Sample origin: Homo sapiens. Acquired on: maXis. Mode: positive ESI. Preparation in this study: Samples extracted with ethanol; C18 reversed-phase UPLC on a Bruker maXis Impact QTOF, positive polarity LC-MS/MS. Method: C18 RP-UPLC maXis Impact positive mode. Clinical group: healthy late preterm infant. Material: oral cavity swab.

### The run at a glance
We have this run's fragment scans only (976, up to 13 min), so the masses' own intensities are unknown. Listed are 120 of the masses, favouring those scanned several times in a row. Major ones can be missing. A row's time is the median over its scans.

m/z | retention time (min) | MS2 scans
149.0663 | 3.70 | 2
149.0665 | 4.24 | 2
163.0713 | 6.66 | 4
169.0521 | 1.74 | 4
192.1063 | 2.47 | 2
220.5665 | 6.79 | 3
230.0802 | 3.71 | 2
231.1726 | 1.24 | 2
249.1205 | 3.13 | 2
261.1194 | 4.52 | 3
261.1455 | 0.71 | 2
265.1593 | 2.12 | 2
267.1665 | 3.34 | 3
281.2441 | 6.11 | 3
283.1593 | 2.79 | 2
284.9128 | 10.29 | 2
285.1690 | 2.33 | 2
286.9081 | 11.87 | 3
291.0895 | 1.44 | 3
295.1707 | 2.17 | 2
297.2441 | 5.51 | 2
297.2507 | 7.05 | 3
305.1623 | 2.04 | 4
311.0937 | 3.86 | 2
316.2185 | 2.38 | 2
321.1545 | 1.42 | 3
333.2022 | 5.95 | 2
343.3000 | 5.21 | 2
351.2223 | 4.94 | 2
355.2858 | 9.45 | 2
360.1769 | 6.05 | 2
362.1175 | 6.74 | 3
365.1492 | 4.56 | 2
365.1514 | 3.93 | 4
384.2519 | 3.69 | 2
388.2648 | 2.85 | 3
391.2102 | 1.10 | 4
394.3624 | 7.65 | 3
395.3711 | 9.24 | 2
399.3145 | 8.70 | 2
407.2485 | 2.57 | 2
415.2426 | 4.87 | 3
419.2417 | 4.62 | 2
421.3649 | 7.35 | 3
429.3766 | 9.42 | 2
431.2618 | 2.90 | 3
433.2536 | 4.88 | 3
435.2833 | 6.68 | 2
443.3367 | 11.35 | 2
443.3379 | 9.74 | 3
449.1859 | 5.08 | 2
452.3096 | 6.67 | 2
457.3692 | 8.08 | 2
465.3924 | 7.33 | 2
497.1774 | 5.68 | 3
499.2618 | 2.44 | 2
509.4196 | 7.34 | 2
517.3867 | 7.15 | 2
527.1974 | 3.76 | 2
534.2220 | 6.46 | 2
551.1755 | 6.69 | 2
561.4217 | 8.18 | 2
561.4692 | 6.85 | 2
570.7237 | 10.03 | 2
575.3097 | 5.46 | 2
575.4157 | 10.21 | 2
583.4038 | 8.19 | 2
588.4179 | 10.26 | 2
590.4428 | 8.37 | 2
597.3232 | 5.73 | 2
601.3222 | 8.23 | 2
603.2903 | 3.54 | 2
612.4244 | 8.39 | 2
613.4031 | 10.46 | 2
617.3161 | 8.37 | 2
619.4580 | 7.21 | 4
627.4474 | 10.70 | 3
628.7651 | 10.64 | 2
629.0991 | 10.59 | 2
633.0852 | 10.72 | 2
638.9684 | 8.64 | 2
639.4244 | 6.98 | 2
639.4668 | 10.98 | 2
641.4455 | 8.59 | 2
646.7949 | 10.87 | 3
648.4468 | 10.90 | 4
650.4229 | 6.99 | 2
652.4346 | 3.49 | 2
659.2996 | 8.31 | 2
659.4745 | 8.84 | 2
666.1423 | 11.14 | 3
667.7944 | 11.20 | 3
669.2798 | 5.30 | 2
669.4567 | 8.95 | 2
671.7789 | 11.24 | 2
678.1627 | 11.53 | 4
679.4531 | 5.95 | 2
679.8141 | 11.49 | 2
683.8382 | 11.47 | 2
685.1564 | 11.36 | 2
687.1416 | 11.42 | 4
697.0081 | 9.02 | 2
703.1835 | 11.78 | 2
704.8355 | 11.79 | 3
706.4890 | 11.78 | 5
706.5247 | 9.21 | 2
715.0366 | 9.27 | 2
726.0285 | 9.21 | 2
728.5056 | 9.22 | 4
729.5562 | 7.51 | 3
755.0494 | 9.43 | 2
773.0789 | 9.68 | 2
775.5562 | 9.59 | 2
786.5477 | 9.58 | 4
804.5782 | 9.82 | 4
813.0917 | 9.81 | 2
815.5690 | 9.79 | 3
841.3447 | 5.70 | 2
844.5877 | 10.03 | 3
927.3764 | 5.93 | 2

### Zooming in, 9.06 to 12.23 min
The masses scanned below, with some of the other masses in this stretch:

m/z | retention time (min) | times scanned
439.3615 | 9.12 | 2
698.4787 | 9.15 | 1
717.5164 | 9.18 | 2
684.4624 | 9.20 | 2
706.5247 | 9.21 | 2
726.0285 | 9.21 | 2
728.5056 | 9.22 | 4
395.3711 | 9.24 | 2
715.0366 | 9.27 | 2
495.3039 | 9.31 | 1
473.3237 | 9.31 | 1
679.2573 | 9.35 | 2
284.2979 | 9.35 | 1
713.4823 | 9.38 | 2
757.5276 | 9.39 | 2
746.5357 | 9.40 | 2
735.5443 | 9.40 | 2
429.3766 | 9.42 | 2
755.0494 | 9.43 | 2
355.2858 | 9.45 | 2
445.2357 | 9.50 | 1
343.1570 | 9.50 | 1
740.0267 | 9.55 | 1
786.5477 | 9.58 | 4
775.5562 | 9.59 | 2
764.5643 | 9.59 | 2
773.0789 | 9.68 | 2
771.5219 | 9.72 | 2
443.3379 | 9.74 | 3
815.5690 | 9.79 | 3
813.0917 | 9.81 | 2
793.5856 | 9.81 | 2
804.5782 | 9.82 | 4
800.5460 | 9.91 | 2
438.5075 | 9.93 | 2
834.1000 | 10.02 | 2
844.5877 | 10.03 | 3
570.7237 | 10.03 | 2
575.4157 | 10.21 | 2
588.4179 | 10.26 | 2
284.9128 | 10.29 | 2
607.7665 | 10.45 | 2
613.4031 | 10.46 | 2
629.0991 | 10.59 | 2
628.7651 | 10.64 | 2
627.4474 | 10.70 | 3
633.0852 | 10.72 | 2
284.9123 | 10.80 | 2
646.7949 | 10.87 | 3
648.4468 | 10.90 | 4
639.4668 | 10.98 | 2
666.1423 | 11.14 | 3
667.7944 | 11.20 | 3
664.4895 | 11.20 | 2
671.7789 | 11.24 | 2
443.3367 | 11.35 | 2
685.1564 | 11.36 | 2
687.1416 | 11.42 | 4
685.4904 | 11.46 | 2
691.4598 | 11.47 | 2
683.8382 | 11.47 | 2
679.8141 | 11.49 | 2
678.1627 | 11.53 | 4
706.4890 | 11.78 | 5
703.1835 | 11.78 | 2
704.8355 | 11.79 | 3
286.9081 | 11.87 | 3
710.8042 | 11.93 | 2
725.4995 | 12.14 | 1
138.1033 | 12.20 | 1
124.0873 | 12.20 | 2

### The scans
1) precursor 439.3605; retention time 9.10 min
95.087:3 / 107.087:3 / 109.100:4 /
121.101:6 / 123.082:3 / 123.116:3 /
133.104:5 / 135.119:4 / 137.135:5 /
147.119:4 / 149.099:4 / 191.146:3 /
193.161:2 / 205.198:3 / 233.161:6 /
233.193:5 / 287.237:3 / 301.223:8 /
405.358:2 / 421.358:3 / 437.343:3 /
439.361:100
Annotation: Composition C30H47O2+; not identified further. This scan alone may not settle the call.

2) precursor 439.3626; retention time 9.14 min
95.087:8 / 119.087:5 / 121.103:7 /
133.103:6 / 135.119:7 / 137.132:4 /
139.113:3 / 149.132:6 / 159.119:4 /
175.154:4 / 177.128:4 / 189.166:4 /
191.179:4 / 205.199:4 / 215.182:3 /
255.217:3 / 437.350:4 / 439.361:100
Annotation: C30H47O2+; most likely C30H46O2 as [M+H]+. No structure assigned. Class: Prenol lipids. This scan alone may not settle the call.
Structure candidates for C30H46O2 [M+H]+, most likely first:
  Olean-12-ene-3,11-dione, CC1(C)CCC2(C)CCC3(C)C(=CC(=O)C4C5(C)CCC(=O)C(C)(C)C5CCC43C)C2C1 6%
  CC1CCC2(C)CCC3(C)C(=CC(=O)C4C5(C)CCC(=O)C(C)(C)C5CCC43C)C2C1C 4%
  CC1(CO)CCC2(C)CCC3(C)C(=CC(=O)C4C5(C)CC=CC(C)(C)C5CCC43C)C2C1 3%
  other 87%
Peak formulas, by exact mass:
  439.361 = precursor
  215.182 = C16H23+
  191.179 = C14H23+
  189.166 = C14H21+
  177.128 = C12H17O+
  149.132 = C11H17+
  139.113 = C9H15O+
  137.132 = C10H17+
  135.119 = C10H15+
  133.103 = C10H13+
  121.103 = C9H13+
  119.087 = C9H11+
  95.087 = C7H11+

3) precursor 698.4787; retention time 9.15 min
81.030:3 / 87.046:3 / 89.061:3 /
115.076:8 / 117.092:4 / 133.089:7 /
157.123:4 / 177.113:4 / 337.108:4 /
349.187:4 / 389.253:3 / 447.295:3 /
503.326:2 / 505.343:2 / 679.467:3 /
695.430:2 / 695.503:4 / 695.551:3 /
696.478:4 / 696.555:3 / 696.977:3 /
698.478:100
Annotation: Ion formula probably C38H69NO8P+. This scan alone may not settle the call.

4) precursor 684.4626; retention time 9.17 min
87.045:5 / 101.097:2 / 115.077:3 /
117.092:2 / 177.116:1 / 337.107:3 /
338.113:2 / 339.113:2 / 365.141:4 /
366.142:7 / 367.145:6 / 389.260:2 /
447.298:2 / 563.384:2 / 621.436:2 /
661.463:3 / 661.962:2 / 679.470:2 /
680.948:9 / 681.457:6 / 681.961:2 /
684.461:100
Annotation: Fragments with one fitting formula: 115.077 C6H11O2+, 87.045 C4H7O2+. Formula: undetermined. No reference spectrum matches.

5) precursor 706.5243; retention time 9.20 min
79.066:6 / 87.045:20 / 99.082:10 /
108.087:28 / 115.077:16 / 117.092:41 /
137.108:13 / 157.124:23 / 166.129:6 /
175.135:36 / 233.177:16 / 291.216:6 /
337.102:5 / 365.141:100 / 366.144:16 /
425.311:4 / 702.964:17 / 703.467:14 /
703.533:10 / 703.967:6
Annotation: Fragments with one fitting formula: 137.108 C8H13N2+, 115.077 C6H11O2+, 87.045 C4H7O2+. Formula: undetermined. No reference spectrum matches.

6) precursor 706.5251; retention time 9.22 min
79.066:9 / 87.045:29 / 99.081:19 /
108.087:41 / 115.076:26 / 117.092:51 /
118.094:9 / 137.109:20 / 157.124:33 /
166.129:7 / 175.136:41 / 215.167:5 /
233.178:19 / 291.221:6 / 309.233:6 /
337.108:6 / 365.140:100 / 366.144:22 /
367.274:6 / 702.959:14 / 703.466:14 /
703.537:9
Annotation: Fragments with one fitting formula: 157.124 C9H17O2+, 137.109 C8H13N2+, 87.045 C4H7O2+. Formula: undetermined. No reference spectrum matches.

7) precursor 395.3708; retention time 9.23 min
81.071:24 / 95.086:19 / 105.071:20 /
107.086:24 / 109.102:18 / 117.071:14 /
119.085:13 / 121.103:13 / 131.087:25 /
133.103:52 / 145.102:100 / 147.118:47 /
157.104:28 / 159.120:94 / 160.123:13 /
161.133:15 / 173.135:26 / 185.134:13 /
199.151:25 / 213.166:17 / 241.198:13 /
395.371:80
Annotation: C29H47+; most likely C29H50O2 as [M+H-2H2O]+. No structure assigned.
Peak formulas, by exact mass:
  395.371 = precursor
  241.198 = C18H25+ (loss of C11H22)
  213.166 = C16H21+ (loss of C13H26)
  185.134 = C14H17+
  173.135 = C13H17+
  161.133 = C12H17+
  147.118 = C11H15+
  145.102 = C11H13+
  133.103 = C10H13+
  131.087 = C10H11+
  121.103 = C9H13+
  119.085 = C9H11+
  117.071 = C9H9+
  109.102 = C8H13+
  107.086 = C8H11+
  105.071 = C8H9+
  95.086 = C7H11+
  81.071 = C6H9+

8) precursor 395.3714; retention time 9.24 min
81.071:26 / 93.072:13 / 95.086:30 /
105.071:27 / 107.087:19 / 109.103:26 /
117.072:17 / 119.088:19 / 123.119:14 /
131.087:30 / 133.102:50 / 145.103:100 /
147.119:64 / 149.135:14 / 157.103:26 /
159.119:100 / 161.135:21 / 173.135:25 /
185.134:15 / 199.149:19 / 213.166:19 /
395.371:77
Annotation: Ion formula probably C29H47+. Class: Steroids and steroid derivatives. This scan alone may not settle the call.
Structure candidates, most likely first:
  Ikshusterol, CCC(CCC(C)C1CCC2C3C(O)C=C4CC(O)CCC4(C)C3CCC12C)C(C)C as [M+H-2H2O]+ 15%
  Stigmast-4-ene-3,6-diol, CCC(CCC(C)C1CCC2C3CC(O)C4=CC(O)CCC4(C)C3CCC12C)C(C)C as [M+H-2H2O]+ 4%
  CCC(CCC(C)C1CCC2C3C=CC4=CC=CCC4(C)C3CCC12C)C(C)C as [M+H]+ 3%
  other 78%
Peak formulas, by exact mass:
  395.371 = precursor
  213.166 = C16H21+ (loss of C13H26)
  199.149 = C15H19+ (loss of C14H28)
  185.134 = C14H17+
  157.103 = C12H13+
  149.135 = C11H17+
  147.119 = C11H15+
  145.103 = C11H13+
  133.102 = C10H13+
  131.087 = C10H11+
  123.119 = C9H15+
  119.088 = C9H11+
  117.072 = C9H9+
  109.103 = C8H13+
  107.087 = C8H11+
  105.071 = C8H9+
  95.086 = C7H11+
  81.071 = C6H9+

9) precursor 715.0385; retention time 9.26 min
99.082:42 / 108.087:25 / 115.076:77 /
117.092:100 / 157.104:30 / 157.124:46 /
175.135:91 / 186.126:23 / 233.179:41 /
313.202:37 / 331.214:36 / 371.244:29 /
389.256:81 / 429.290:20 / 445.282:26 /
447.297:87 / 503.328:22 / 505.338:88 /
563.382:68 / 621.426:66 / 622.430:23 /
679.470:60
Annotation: Formula: undetermined. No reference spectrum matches.

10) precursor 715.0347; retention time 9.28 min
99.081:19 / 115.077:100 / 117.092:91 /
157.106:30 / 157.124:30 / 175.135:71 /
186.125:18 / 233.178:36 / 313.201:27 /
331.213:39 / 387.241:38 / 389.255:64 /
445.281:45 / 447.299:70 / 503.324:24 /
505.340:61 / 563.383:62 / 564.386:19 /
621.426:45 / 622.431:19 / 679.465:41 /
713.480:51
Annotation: Formula: undetermined. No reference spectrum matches.

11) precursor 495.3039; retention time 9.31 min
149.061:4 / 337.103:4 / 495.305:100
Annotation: Composition C29H45NaO3P+; not identified further. This ion alone may not settle the call.

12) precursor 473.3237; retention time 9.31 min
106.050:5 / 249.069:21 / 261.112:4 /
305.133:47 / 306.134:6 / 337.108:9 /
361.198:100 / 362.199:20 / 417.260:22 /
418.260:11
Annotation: Ion formula probably C29H46O3P+. This scan alone may not settle the call.
Structure candidates for C29H45O3P [M+H]+, most likely first:
  CC(C)(C)c1ccc(OP(C)(=O)Oc2ccc(C(C)(C)C)cc2C(C)(C)C)c(C(C)(C)C)c1 18%
  bis(2,4-ditert-butylphenyl) methyl phosphite, COP(Oc1ccc(C(C)(C)C)cc1C(C)(C)C)Oc1ccc(C(C)(C)C)cc1C(C)(C)C 10%
  Cc1cc(C(C)(C)C)c(OP(O)Oc2ccc(C(C)(C)C)cc2C(C)(C)C)c(C(C)(C)C)c1 8%
  other 64%
Peak formulas, by exact mass:
  417.260 = C25H38O3P+ (loss of C4H8)
  361.198 = C21H30O3P+ (loss of C8H16)
  305.133 = C17H22O3P+ (loss of C12H24)

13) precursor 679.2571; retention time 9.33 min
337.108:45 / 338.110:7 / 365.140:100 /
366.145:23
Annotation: Ranked ion formulas (unconfirmed): C33H43O15+, score 0.35. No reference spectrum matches.

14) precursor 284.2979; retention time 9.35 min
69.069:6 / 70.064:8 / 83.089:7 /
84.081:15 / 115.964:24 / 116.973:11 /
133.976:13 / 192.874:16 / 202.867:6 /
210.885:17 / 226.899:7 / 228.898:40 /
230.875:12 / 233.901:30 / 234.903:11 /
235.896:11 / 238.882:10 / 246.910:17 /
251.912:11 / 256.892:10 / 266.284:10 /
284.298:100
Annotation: Likely inorganic or metal-containing ion.

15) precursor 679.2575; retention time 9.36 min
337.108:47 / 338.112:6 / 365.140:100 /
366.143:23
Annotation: Ranked ion formulas (unconfirmed): C33H43O15+, score 0.29; C31H44NaO15+, score 0.10. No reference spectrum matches.

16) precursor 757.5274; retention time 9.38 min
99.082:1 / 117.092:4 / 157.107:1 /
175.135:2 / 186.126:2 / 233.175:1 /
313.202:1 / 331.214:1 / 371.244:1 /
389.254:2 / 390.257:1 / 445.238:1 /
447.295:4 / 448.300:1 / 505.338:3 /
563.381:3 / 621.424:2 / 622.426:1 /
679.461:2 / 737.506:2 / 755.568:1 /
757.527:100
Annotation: Ion formula probably C42H75N2NaO6P+. This ion alone may not settle the call.
Peak formulas, by exact mass:
  757.527 = precursor
  117.092 = C6H13O2+
  99.082 = C6H11O+

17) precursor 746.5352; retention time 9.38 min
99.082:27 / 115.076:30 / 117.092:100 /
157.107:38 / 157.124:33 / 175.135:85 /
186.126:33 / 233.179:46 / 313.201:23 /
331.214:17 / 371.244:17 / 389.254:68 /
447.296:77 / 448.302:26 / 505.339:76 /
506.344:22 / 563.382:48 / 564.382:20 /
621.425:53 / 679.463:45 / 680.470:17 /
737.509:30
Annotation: Formula: undetermined. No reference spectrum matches.

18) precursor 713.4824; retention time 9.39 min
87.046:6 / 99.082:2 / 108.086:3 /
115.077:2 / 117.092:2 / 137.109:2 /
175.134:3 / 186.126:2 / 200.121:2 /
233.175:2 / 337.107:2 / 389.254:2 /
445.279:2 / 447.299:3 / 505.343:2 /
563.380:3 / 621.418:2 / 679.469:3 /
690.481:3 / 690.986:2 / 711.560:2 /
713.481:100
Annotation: Fragments with one fitting formula: 137.109 C8H13N2+, 87.046 C4H7O2+. Formula: undetermined. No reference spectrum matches.

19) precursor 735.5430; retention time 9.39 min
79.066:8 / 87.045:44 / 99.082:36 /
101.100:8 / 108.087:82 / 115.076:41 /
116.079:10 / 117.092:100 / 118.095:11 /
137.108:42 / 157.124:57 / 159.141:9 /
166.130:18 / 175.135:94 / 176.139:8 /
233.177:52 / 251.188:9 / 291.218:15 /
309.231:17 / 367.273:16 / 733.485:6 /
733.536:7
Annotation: Ion formula probably C42H76N2O6P+. This scan alone may not settle the call.
Peak formulas, by exact mass:
  157.124 = C9H17O2+
  117.092 = C6H13O2+
  115.076 = C6H11O2+
  99.082 = C6H11O+
  87.045 = C4H7O2+

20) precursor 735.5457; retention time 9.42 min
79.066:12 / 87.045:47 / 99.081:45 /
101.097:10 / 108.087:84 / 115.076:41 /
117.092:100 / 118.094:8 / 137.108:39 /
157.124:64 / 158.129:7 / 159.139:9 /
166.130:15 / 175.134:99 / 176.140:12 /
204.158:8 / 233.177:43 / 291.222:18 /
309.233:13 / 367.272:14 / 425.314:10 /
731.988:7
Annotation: Ion formula probably C42H76N2O6P+. This scan alone may not settle the call.
Peak formulas, by exact mass:
  204.158 = C10H22NO3+
  159.139 = C9H19O2+
  157.124 = C9H17O2+
  117.092 = C6H13O2+
  115.076 = C6H11O2+
  101.097 = C6H13O+
  99.081 = C6H11O+
  87.045 = C4H7O2+

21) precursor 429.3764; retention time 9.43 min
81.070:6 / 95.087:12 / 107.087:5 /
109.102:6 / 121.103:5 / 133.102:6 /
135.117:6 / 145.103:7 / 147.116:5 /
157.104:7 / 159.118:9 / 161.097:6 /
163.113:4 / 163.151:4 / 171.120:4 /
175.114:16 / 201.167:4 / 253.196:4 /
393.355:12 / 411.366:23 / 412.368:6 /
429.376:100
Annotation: [M+H]+ of C29H48O2; a weak lead is CCC(CCC(C)C1CCC2C3C(=O)C=C4CC(O)CCC4(C)C3CCC12C)C(C)C or something close to it. Class: Steroids and steroid derivatives.
Structure candidates for C29H48O2 [M+H]+, most likely first:
  CCC(CCC(C)C1CCC2C3C(=O)C=C4CC(O)CCC4(C)C3CCC12C)C(C)C 24%
  6alpha-hydroxystigmast-4-en-3-one, CCC(CCC(C)C1CCC2C3CC(O)C4=CC(=O)CCC4(C)C3CCC12C)C(C)C 10%
  CCC(CCC(C)C1CCC2C3C(C=O)=C4CC(O)CCC4(C)C3CCC12C)C(C)C 5%
  other 61%
Peak formulas, by exact mass:
  429.376 = precursor
  411.366 = C29H47O+ (loss of H2O)
  393.355 = C29H45+ (loss of 2 H2O)
  163.113 = C11H15O+
  161.097 = C11H13O+
  159.118 = C12H15+
  147.116 = C11H15+
  145.103 = C11H13+
  135.117 = C10H15+
  133.102 = C10H13+
  121.103 = C9H13+
  109.102 = C8H13+
  107.087 = C8H11+
  95.087 = C7H11+
  81.070 = C6H9+

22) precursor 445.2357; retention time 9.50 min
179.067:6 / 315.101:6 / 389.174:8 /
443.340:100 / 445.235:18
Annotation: Ion formula probably C20H39NaO7P+. This scan alone may not settle the call. Some main peaks are unassigned, so the spectrum may be mixed.

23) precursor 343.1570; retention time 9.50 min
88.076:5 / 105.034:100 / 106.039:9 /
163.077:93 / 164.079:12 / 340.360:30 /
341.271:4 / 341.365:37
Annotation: [M+H]+ of C20H22O5; probably Di(propylene glycol) dibenzoate, CC(COCC(C)OC(=O)c1ccccc1)OC(=O)c1ccccc1 or a near isomer. Class: Benzene and substituted derivatives. This scan alone may not settle the call.
Structure candidates for C20H22O5 [M+H]+, most likely first:
  Di(propylene glycol) dibenzoate, CC(COCC(C)OC(=O)c1ccccc1)OC(=O)c1ccccc1 40%
  2-(2-benzoyloxypropoxy)propyl benzoate, CC(COC(=O)c1ccccc1)OCC(C)OC(=O)c1ccccc1 11%
  2-(1-benzoyloxypropan-2-yloxy)propyl benzoate, CC(COC(=O)c1ccccc1)OC(C)COC(=O)c1ccccc1 5%
  3-(3-benzoyloxypropoxy)propyl benzoate, O=C(OCCCOCCCOC(=O)c1ccccc1)c1ccccc1 5%
  other 39%
Peak formulas, by exact mass:
  163.077 = C10H11O2+ (loss of C10H12O3)
  105.034 = C7H5O+

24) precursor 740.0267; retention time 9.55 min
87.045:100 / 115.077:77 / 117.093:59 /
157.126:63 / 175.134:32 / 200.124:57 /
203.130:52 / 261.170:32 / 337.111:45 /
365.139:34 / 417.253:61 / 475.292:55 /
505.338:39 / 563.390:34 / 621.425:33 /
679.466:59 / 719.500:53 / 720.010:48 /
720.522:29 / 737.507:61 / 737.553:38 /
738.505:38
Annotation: Fragments with one fitting formula: 117.093 C6H13O2+, 87.045 C4H7O2+. Formula: undetermined. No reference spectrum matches.

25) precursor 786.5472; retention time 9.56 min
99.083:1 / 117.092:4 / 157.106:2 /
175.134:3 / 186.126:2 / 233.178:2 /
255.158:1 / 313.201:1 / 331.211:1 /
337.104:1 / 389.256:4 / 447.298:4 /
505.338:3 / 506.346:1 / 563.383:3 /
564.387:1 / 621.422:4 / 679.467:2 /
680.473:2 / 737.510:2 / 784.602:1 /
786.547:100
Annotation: Tentatively the lipid PC O-36:6 (C44H78NO7P, [M+Na]+). This ion alone may not settle the call.
Peak formulas, by exact mass:
  786.547 = precursor
  175.134 = C9H19O3+
  117.092 = C6H13O2+

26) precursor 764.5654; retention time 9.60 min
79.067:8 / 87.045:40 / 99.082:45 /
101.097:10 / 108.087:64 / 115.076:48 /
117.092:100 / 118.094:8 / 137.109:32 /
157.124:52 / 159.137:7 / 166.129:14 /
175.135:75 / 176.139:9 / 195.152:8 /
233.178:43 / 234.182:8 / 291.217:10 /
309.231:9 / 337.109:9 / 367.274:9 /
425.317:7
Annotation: Appears at about the same time as scan 25, and the two masses fit one molecule, C44H78NO7P, as [M+Na]+ there and [M+H]+ here. Tentatively the lipid PC O-36:6 (C44H78NO7P, [M+H]+). This scan alone may not settle the call.
Peak formulas, by exact mass:
  425.317 = C25H46O3P+
  175.135 = C9H19O3+
  159.137 = C9H19O2+
  157.124 = C9H17O2+
  117.092 = C6H13O2+
  115.076 = C6H11O2+
  101.097 = C6H13O+
  99.082 = C6H11O+
  87.045 = C4H7O2+

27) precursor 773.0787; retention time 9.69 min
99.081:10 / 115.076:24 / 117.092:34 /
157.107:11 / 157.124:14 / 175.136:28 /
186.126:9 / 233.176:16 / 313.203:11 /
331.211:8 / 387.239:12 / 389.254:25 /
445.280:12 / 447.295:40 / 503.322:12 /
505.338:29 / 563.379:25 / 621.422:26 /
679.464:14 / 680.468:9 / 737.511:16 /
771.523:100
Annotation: Fragments with one fitting formula: 157.124 C9H17O2+. Formula: undetermined. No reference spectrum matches.

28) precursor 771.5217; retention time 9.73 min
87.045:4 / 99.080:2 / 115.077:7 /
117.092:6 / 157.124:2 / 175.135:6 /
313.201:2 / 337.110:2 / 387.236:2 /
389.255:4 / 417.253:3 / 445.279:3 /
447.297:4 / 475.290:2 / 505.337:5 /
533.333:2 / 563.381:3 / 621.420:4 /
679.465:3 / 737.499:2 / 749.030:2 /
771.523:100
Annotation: Fragments with one fitting formula: 87.045 C4H7O2+. Formula: undetermined. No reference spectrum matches.

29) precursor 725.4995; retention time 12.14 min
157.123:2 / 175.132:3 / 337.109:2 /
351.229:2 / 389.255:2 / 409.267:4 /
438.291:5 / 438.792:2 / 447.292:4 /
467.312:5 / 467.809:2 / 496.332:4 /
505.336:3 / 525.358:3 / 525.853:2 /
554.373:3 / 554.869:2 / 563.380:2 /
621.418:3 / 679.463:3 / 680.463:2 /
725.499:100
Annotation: Mass differences fit C2H6O to 679.463. Formula: undetermined. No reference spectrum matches.

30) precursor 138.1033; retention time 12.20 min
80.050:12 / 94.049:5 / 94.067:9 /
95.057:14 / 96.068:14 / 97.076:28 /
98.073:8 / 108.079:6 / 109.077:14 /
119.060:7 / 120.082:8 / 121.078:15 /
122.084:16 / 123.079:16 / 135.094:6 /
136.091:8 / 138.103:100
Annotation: Composition C7H12N3+; not identified further.
Peak formulas, by exact mass:
  138.103 = precursor
  109.077 = C6H9N2+ (loss of CH3N)
  97.076 = C5H9N2+ (loss of C2H3N)
  94.067 = C6H8N+ (loss of CH4N2)
  80.050 = C5H6N+ (loss of C2H6N2)

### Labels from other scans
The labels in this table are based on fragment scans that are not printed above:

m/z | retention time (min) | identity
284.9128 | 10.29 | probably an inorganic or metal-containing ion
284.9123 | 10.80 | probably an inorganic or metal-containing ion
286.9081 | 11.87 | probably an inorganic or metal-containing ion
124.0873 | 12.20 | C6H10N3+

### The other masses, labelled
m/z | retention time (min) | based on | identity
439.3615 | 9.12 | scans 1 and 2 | probably C30H46O2 [M+H]+
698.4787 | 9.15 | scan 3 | tentatively C38H69NO8P+
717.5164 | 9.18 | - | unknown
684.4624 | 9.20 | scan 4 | unknown
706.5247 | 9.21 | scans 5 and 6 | unknown
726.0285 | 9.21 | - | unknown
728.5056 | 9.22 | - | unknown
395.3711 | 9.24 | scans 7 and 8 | probably C29H50O2 [M+H-2H2O]+
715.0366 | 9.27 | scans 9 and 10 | unknown
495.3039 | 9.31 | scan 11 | probably C29H45NaO3P+
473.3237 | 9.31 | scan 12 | tentatively C29H46O3P+
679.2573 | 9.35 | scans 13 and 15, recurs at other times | unknown (perhaps background, or a peak's tail)
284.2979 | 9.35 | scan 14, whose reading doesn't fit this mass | unknown
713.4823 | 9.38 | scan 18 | unknown
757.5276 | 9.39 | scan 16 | tentatively C42H75N2NaO6P+
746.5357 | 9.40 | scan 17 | unknown
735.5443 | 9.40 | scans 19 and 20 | tentatively C42H76N2O6P+
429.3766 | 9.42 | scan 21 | tentatively CCC(CCC(C)C1CCC2C3C(=O)C=C4CC(O)CCC4(C)C3CCC12C)C(C)C or an isomer, C29H48O2 [M+H]+
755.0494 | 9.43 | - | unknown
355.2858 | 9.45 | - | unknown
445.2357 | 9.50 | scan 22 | tentatively C20H39NaO7P+ (the spectrum may be mixed)
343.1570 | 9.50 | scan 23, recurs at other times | likely Di(propylene glycol) dibenzoate or an isomer, C20H22O5 [M+H]+, usually a lab contaminant (perhaps background, or a peak's tail)
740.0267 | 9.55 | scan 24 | unknown
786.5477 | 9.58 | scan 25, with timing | probably [M+Na]+ of the molecule that gives 764.5643 (tentatively PC O-36:6)
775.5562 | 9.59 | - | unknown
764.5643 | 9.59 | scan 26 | tentatively PC O-36:6, C44H78NO7P [M+H]+
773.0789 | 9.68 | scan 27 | unknown
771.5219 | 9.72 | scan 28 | unknown
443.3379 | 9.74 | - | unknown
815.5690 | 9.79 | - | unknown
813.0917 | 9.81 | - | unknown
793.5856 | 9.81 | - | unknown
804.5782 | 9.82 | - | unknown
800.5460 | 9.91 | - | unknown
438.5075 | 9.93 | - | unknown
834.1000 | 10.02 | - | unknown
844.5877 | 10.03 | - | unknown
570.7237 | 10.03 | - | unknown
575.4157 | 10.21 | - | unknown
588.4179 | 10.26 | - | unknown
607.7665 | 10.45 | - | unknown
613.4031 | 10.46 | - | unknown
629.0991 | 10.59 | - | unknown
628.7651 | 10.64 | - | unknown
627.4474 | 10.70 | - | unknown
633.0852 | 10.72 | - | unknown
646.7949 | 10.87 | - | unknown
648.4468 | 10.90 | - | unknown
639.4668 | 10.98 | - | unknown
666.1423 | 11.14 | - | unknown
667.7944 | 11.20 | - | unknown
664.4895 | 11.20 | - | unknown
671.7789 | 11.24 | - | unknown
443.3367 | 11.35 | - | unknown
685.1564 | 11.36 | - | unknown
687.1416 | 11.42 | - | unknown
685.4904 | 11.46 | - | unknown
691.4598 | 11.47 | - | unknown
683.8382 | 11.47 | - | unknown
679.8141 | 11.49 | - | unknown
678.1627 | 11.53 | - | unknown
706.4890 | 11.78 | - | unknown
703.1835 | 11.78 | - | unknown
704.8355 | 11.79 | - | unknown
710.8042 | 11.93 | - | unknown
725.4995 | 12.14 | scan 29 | unknown
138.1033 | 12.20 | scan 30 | C7H12N3+

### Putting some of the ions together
- At 9.59 min, 2 masses probably come from one molecule, tentatively PC O-36:6 (C44H78NO7P): 764.5643 [M+H]+ and 786.5477 [M+Na]+.